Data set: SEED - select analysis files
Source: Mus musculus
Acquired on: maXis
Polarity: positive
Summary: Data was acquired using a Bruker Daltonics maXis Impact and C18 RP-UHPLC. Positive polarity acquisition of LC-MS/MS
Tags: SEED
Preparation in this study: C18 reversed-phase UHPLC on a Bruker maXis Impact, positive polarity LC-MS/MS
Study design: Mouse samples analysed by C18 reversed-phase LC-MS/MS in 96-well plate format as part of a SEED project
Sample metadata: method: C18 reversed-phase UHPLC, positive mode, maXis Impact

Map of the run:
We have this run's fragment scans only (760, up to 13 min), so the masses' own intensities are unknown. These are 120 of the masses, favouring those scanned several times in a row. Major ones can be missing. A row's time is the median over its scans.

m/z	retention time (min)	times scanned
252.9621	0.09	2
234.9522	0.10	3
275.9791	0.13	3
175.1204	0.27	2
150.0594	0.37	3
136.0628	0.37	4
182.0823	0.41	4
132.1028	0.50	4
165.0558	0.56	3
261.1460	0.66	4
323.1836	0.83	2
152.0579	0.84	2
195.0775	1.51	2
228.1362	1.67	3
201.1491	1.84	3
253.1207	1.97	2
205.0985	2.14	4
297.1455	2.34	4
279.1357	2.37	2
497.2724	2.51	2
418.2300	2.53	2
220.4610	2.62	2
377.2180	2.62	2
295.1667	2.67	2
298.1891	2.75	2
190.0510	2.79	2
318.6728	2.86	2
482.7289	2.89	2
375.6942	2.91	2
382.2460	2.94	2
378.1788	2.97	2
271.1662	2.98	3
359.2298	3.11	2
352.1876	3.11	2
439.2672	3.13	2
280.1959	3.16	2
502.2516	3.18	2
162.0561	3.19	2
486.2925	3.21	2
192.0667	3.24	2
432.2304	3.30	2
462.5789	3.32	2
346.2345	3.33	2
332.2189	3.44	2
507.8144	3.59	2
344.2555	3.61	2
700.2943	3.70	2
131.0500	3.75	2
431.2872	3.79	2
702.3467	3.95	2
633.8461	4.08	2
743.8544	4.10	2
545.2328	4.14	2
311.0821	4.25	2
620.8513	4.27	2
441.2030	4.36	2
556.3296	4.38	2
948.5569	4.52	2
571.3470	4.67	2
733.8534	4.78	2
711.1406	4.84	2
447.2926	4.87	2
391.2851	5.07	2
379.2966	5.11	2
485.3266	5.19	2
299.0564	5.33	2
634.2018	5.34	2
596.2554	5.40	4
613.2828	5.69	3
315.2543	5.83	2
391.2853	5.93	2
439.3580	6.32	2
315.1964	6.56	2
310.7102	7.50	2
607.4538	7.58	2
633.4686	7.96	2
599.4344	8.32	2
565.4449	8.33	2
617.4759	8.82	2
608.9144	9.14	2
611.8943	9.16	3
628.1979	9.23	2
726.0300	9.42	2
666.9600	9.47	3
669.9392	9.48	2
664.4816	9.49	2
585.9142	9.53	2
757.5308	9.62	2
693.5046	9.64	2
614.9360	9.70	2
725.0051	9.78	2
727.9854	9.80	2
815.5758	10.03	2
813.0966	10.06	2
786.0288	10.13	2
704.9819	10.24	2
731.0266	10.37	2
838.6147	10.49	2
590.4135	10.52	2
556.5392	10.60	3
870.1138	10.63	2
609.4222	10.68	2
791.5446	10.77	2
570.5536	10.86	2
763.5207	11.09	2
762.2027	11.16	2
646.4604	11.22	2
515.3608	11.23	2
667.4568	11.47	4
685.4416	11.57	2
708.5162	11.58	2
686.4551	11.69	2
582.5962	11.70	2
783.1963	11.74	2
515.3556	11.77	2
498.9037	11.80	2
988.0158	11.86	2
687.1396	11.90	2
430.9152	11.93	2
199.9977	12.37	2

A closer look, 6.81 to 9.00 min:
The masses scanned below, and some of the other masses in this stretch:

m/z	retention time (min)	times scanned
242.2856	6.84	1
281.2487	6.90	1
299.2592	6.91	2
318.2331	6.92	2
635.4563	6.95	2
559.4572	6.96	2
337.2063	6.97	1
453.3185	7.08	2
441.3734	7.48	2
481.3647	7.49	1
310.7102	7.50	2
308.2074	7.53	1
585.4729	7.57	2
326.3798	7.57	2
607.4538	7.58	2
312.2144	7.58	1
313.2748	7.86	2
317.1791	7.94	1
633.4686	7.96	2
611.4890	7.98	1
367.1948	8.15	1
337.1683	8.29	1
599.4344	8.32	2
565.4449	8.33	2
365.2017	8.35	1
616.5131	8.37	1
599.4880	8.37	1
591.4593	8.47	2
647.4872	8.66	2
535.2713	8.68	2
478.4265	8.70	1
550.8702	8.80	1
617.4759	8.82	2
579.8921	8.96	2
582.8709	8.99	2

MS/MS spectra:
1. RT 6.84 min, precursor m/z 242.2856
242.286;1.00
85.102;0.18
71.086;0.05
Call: Composition C16H36N+; not identified further.
Annotated peaks: m/z 71.086 C5H11+ (loss of C11H25N) | m/z 85.102 C6H13+ (loss of C10H23N) | m/z 242.286 C16H36N+ precursor

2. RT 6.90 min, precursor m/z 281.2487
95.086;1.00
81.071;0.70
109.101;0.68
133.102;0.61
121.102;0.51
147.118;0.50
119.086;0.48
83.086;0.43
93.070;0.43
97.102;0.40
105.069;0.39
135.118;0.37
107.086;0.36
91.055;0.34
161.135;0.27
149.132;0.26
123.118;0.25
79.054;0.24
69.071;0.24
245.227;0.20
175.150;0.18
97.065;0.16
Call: A weak lead: FA 18:1;O, C18H34O3, [M+H-H2O]+.
Annotated peaks: m/z 69.071 C5H9+ | m/z 79.054 C6H7+ | m/z 81.071 C6H9+ | m/z 83.086 C6H11+ (loss of C12H22O2) | m/z 91.055 C7H7+ | m/z 93.070 C7H9+ (loss of C11H24O2) | m/z 95.086 C7H11+ (loss of C11H22O2) | m/z 97.065 C6H9O+ (loss of C12H24O) | m/z 97.102 C7H13+ (loss of C11H20O2) | m/z 107.086 C8H11+ (loss of C10H22O2) | m/z 109.101 C8H13+ (loss of C10H20O2) | m/z 119.086 C9H11+ | m/z 121.102 C9H13+ (loss of C9H20O2) | m/z 123.118 C9H15+ (loss of C9H18O2) | m/z 133.102 C10H13+ | m/z 135.118 C10H15+ (loss of C8H18O2) | m/z 147.118 C11H15+ | m/z 149.132 C11H17+ (loss of C7H16O2) | m/z 245.227 C18H29+ (loss of 2 H2O)

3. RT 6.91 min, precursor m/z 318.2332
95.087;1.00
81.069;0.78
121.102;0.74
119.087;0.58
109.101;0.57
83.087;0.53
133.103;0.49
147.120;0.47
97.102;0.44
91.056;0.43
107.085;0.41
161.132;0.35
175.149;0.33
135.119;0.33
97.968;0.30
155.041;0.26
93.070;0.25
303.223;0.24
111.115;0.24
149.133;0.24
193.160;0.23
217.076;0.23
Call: By mass alone: 97.102 C7H13+, 95.087 C7H11+, 93.070 C7H9+. No confident formula. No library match.

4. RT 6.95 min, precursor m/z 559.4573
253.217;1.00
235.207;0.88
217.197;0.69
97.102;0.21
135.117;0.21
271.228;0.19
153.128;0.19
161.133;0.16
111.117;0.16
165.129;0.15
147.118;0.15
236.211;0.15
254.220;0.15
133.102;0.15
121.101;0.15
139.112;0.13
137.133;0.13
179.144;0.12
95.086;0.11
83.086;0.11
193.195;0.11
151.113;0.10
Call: Best ion formula, uncertain: C32H63O7+.
Chance of each structure for C32H62O7 [M+H]+: O=C(O)CCCCCCCCC(O)CCCCCCOC(=O)CCCCCCCCC(O)CCCCCCO: 7% | O=C(O)CCCCCCCCC(CCCCCCO)OC(=O)CCCCCCCCC(O)CCCCCCO: 6% | not listed: 87%
Annotated peaks: m/z 83.086 C6H11+ | m/z 95.086 C7H11+ | m/z 97.102 C7H13+ | m/z 111.117 C8H15+ | m/z 121.101 C9H13+ | m/z 133.102 C10H13+ | m/z 135.117 C10H15+ | m/z 137.133 C10H17+ | m/z 139.112 C9H15O+ | m/z 147.118 C11H15+ | m/z 151.113 C10H15O+ | m/z 153.128 C10H17O+ | m/z 161.133 C12H17+ | m/z 165.129 C11H17O+ | m/z 179.144 C12H19O+ | m/z 193.195 C14H25+ | m/z 217.197 C16H25+ | m/z 235.207 C16H27O+ | m/z 253.217 C16H29O2+ | m/z 271.228 C16H31O3+

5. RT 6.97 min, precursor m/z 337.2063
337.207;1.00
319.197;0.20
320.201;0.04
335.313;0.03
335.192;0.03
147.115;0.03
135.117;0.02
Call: Neutral losses: H2O to 319.197. Ranked ion formulas (unconfirmed): C16H33O5S+ 0.16. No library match.

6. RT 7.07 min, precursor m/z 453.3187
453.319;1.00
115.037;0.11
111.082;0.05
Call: Likely formula C24H46O6 ([M+Na]+, ion C24H46NaO6+). A better scan would help confirm this.
Annotated peaks: m/z 111.082 C7H11O+ | m/z 115.037 C3H8NaO3+ | m/z 453.319 C24H46NaO6+ precursor

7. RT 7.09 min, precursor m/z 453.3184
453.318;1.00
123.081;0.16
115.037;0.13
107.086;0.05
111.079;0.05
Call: Likely formula C24H46O6 ([M+Na]+, ion C24H46NaO6+). A better scan would help confirm this.
Annotated peaks: m/z 107.086 C8H11+ | m/z 111.079 C5H12NaO+ | m/z 115.037 C3H8NaO3+ | m/z 123.081 C8H11O+ | m/z 453.318 C24H46NaO6+ precursor

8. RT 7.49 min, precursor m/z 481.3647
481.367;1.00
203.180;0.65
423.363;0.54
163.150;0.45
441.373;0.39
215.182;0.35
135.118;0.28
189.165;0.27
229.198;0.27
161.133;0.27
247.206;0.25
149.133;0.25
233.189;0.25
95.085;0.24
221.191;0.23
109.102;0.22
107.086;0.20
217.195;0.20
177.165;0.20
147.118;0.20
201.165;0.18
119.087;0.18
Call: Likely formula C30H50O3 ([M+Na]+, ion C30H50NaO3+).
Annotated peaks: m/z 107.086 C8H11+ | m/z 109.102 C8H13+ | m/z 119.087 C9H11+ | m/z 135.118 C10H15+ | m/z 147.118 C11H15+ | m/z 149.133 C11H17+ | m/z 161.133 C12H17+ | m/z 177.165 C13H21+ | m/z 189.165 C14H21+ | m/z 201.165 C15H21+ | m/z 203.180 C15H23+ | m/z 215.182 C16H23+ | m/z 221.191 C15H25O+ | m/z 233.189 C14H26NaO+ | m/z 481.367 C30H50NaO3+ precursor

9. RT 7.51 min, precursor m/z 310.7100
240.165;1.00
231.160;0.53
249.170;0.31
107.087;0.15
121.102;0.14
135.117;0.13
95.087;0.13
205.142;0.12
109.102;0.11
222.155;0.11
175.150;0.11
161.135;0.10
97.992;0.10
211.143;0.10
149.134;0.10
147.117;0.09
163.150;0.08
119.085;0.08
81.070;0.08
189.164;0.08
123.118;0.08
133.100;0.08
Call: By mass alone: 109.102 C8H13+, 107.087 C8H11+, 95.087 C7H11+, 81.070 C6H9+. No confident formula. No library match.

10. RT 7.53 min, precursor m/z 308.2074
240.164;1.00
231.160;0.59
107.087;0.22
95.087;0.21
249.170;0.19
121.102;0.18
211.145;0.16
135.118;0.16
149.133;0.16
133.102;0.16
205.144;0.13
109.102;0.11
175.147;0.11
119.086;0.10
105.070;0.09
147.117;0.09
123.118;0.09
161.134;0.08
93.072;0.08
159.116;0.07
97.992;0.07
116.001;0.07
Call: By mass alone: 121.102 C9H13+, 107.087 C8H11+, 105.070 C8H9+, 95.087 C7H11+. No confident formula. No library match.

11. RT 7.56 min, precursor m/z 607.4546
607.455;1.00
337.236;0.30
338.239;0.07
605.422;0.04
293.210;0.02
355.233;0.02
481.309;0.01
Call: Best ion formula, uncertain: C34H64NaO7+.
Annotated peaks: m/z 293.210 C16H30NaO3+ | m/z 337.236 C18H34NaO4+ | m/z 607.455 C34H64NaO7+ precursor

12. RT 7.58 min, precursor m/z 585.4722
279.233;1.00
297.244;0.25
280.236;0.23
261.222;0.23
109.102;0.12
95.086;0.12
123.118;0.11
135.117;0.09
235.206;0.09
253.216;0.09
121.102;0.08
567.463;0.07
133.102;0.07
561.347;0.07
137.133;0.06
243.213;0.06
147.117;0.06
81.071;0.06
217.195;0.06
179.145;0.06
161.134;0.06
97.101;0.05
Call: Best ion formula, uncertain: C34H65O7+.
Annotated peaks: m/z 81.071 C6H9+ | m/z 95.086 C7H11+ | m/z 97.101 C7H13+ | m/z 109.102 C8H13+ | m/z 121.102 C9H13+ | m/z 123.118 C9H15+ | m/z 133.102 C10H13+ | m/z 135.117 C10H15+ | m/z 137.133 C10H17+ | m/z 147.117 C11H15+ | m/z 161.134 C12H17+ | m/z 179.145 C12H19O+ | m/z 217.195 C16H25+ | m/z 235.206 C16H27O+ | m/z 243.213 C18H27+ | m/z 253.216 C16H29O2+ | m/z 261.222 C18H29O+ | m/z 279.233 C18H31O2+ | m/z 297.244 C18H33O3+ | m/z 567.463 C34H63O6+ (loss of H2O)

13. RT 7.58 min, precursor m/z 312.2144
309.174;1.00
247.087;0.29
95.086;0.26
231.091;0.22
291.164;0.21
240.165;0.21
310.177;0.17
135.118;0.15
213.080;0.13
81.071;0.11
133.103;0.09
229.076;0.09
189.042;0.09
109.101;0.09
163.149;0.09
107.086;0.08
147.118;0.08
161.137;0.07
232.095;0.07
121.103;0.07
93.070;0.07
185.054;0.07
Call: By mass alone: 109.101 C8H13+, 107.086 C8H11+, 95.086 C7H11+, 93.070 C7H9+, 81.071 C6H9+. No confident formula. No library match.

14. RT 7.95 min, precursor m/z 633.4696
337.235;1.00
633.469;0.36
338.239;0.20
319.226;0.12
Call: Likely formula C36H66O7 ([M+Na]+, ion C36H66NaO7+).
Chance of each structure for C36H66O7 [M+Na]+: CCCCCC=CCC(O)C(O)CCCCCCCC(=O)OC(CCCCCCCC(=O)O)C(O)CC=CCCCCC (in silico): 6% | CCCCCC=CCC(O)C(O)CCCCCCCC(=O)OC(CC=CCCCCC)C(O)CCCCCCCC(=O)O (in silico): 3% | CCCCCCC(O)CC=CCCCCCCC(O)C(=O)OC(CCCCCCC=CCC(O)CCCCCC)C(=O)O (in silico): 3% | not listed: 88%
Annotated peaks: m/z 319.226 C18H32NaO3+ | m/z 337.235 C18H34NaO4+ | m/z 633.469 C36H66NaO7+ precursor

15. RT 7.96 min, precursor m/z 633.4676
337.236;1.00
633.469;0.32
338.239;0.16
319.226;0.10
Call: Likely formula C36H66O7 ([M+Na]+, ion C36H66NaO7+).
Chance of each structure for C36H66O7 [M+Na]+: CCCCCC=CCC(O)C(O)CCCCCCCC(=O)OC(CCCCCCCC(=O)O)C(O)CC=CCCCCC (in silico): 6% | CCCCCC=CCC(O)C(O)CCCCCCCC(=O)OC(CC=CCCCCC)C(O)CCCCCCCC(=O)O (in silico): 3% | CCCCCCC(O)CC=CCCCCCCC(O)C(=O)OC(CCCCCCC=CCC(O)CCCCCC)C(=O)O (in silico): 3% | not listed: 88%
Annotated peaks: m/z 319.226 C18H32NaO3+ | m/z 337.236 C18H34NaO4+ | m/z 633.469 C36H66NaO7+ precursor

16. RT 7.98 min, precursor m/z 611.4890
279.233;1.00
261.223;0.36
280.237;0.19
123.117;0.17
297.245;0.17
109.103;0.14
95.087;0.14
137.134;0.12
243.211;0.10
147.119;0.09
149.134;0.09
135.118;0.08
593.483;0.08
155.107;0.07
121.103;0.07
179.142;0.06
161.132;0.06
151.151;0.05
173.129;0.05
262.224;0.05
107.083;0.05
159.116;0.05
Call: Appears at about the same time as scan 14, and together they fit one molecule, C36H66O7, as [M+Na]+ there and [M+H]+ here. The ion is then C36H67O7+.
Annotated peaks: m/z 95.087 C7H11+ | m/z 109.103 C8H13+ | m/z 123.117 C9H15+ | m/z 135.118 C10H15+ | m/z 137.134 C10H17+ | m/z 149.134 C11H17+ | m/z 155.107 C9H15O2+ | m/z 243.211 C18H27+ | m/z 261.223 C18H29O+ | m/z 279.233 C18H31O2+ | m/z 297.245 C18H33O3+ | m/z 593.483 C36H65O6+ (loss of H2O)

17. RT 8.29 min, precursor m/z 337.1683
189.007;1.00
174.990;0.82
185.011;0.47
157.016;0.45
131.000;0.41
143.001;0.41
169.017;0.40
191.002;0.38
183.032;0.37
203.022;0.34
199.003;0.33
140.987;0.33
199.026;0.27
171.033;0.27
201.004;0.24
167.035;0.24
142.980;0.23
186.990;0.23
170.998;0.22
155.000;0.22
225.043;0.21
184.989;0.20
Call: Likely metal adduct ion.

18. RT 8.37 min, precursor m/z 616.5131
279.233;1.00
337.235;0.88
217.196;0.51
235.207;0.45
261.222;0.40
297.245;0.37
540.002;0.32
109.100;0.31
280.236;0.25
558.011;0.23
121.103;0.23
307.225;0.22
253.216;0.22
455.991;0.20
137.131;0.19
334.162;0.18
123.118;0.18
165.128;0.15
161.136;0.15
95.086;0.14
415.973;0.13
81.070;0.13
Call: By mass alone: 123.118 C9H15+, 121.103 C9H13+, 95.086 C7H11+, 81.070 C6H9+. No confident formula. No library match.

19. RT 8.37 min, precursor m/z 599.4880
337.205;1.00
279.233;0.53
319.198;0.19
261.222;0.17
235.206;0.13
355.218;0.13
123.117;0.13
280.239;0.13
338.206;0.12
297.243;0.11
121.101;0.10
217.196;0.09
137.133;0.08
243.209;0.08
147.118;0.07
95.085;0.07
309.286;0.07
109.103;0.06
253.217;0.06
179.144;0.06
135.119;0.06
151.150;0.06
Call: By mass alone: 151.150 C11H19+, 147.118 C11H15+, 137.133 C10H17+, 121.101 C9H13+. No confident formula. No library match.

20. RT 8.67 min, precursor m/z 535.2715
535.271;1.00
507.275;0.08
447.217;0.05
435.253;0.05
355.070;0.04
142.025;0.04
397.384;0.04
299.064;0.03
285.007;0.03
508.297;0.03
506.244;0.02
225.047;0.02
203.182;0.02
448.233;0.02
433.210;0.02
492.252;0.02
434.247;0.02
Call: Likely siloxane background ion. A better scan would help confirm this.

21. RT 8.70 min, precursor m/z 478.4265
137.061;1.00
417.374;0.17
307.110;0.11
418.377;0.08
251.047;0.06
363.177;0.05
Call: Best ion formula, uncertain: C30H56NO3+. Another ion of the same compound would help confirm this.
Annotated peaks: m/z 137.061 C8H9O2+ | m/z 417.374 C28H49O2+ (loss of C2H7NO)

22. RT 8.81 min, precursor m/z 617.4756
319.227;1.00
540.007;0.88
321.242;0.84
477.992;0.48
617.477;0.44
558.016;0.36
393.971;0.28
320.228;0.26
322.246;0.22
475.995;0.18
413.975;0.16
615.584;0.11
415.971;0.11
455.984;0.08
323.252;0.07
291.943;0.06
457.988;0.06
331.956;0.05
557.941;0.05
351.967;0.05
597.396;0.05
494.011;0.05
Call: Best ion formula, uncertain: C36H66NaO6+. A better scan would help confirm this. Much of the strong signal is not assigned to this ion.

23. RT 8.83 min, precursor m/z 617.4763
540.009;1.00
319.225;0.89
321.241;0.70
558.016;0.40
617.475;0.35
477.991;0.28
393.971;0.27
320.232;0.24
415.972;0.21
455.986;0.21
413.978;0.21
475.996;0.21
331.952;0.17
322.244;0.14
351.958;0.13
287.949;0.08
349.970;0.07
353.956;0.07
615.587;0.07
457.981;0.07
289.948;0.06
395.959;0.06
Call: Best ion formula, uncertain: C36H66NaO6+. A better scan would help confirm this. Much of the strong signal is not assigned to this ion.

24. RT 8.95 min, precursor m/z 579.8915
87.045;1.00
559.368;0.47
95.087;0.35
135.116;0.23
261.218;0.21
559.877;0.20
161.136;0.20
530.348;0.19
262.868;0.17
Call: By mass alone: 95.087 C7H11+, 87.045 C4H7O2+. No confident formula. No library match.

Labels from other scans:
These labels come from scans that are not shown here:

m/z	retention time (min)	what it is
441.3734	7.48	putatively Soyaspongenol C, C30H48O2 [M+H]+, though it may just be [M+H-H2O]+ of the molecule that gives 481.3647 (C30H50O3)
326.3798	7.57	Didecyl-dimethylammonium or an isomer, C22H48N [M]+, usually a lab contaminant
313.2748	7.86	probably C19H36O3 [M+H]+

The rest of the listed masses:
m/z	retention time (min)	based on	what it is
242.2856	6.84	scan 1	C16H36N+
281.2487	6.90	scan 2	tentatively FA 18:1;O, C18H34O3 [M+H-H2O]+
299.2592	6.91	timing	probably [M+H]+ of the molecule that gives 281.2487 (tentatively FA 18:1;O)
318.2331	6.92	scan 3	not assigned
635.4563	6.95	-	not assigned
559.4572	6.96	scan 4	tentatively C32H63O7+
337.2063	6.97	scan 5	not assigned
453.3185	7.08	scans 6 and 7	probably C24H46O6 [M+Na]+
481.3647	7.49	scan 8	probably C30H50O3 [M+Na]+
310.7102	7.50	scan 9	not assigned
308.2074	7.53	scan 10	not assigned
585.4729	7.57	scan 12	tentatively C34H65O7+
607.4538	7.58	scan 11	tentatively C34H64NaO7+
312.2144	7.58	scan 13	not assigned
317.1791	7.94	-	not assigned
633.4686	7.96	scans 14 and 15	probably C36H66O7 [M+Na]+
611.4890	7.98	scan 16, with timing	probably [M+H]+ of the molecule that gives 633.4686 (C36H66O7)
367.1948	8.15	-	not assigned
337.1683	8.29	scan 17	probably a metal adduct ion
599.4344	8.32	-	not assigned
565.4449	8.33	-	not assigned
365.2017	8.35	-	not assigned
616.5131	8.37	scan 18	not assigned
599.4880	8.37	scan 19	not assigned
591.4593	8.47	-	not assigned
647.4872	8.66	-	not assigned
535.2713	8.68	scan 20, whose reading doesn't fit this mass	not assigned
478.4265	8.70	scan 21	tentatively C30H56NO3+
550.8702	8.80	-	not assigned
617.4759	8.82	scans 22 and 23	tentatively C36H66NaO6+ (the spectrum may be mixed)
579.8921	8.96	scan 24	not assigned
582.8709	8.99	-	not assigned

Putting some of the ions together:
- At 6.90 min, 2 masses probably come from one molecule, tentatively FA 18:1;O (C18H34O3): 281.2487 [M+H-H2O]+ and 299.2592 [M+H]+.
- At 7.96 min, 2 masses probably come from one molecule, C36H66O7: 633.4686 [M+Na]+ and 611.4890 [M+H]+.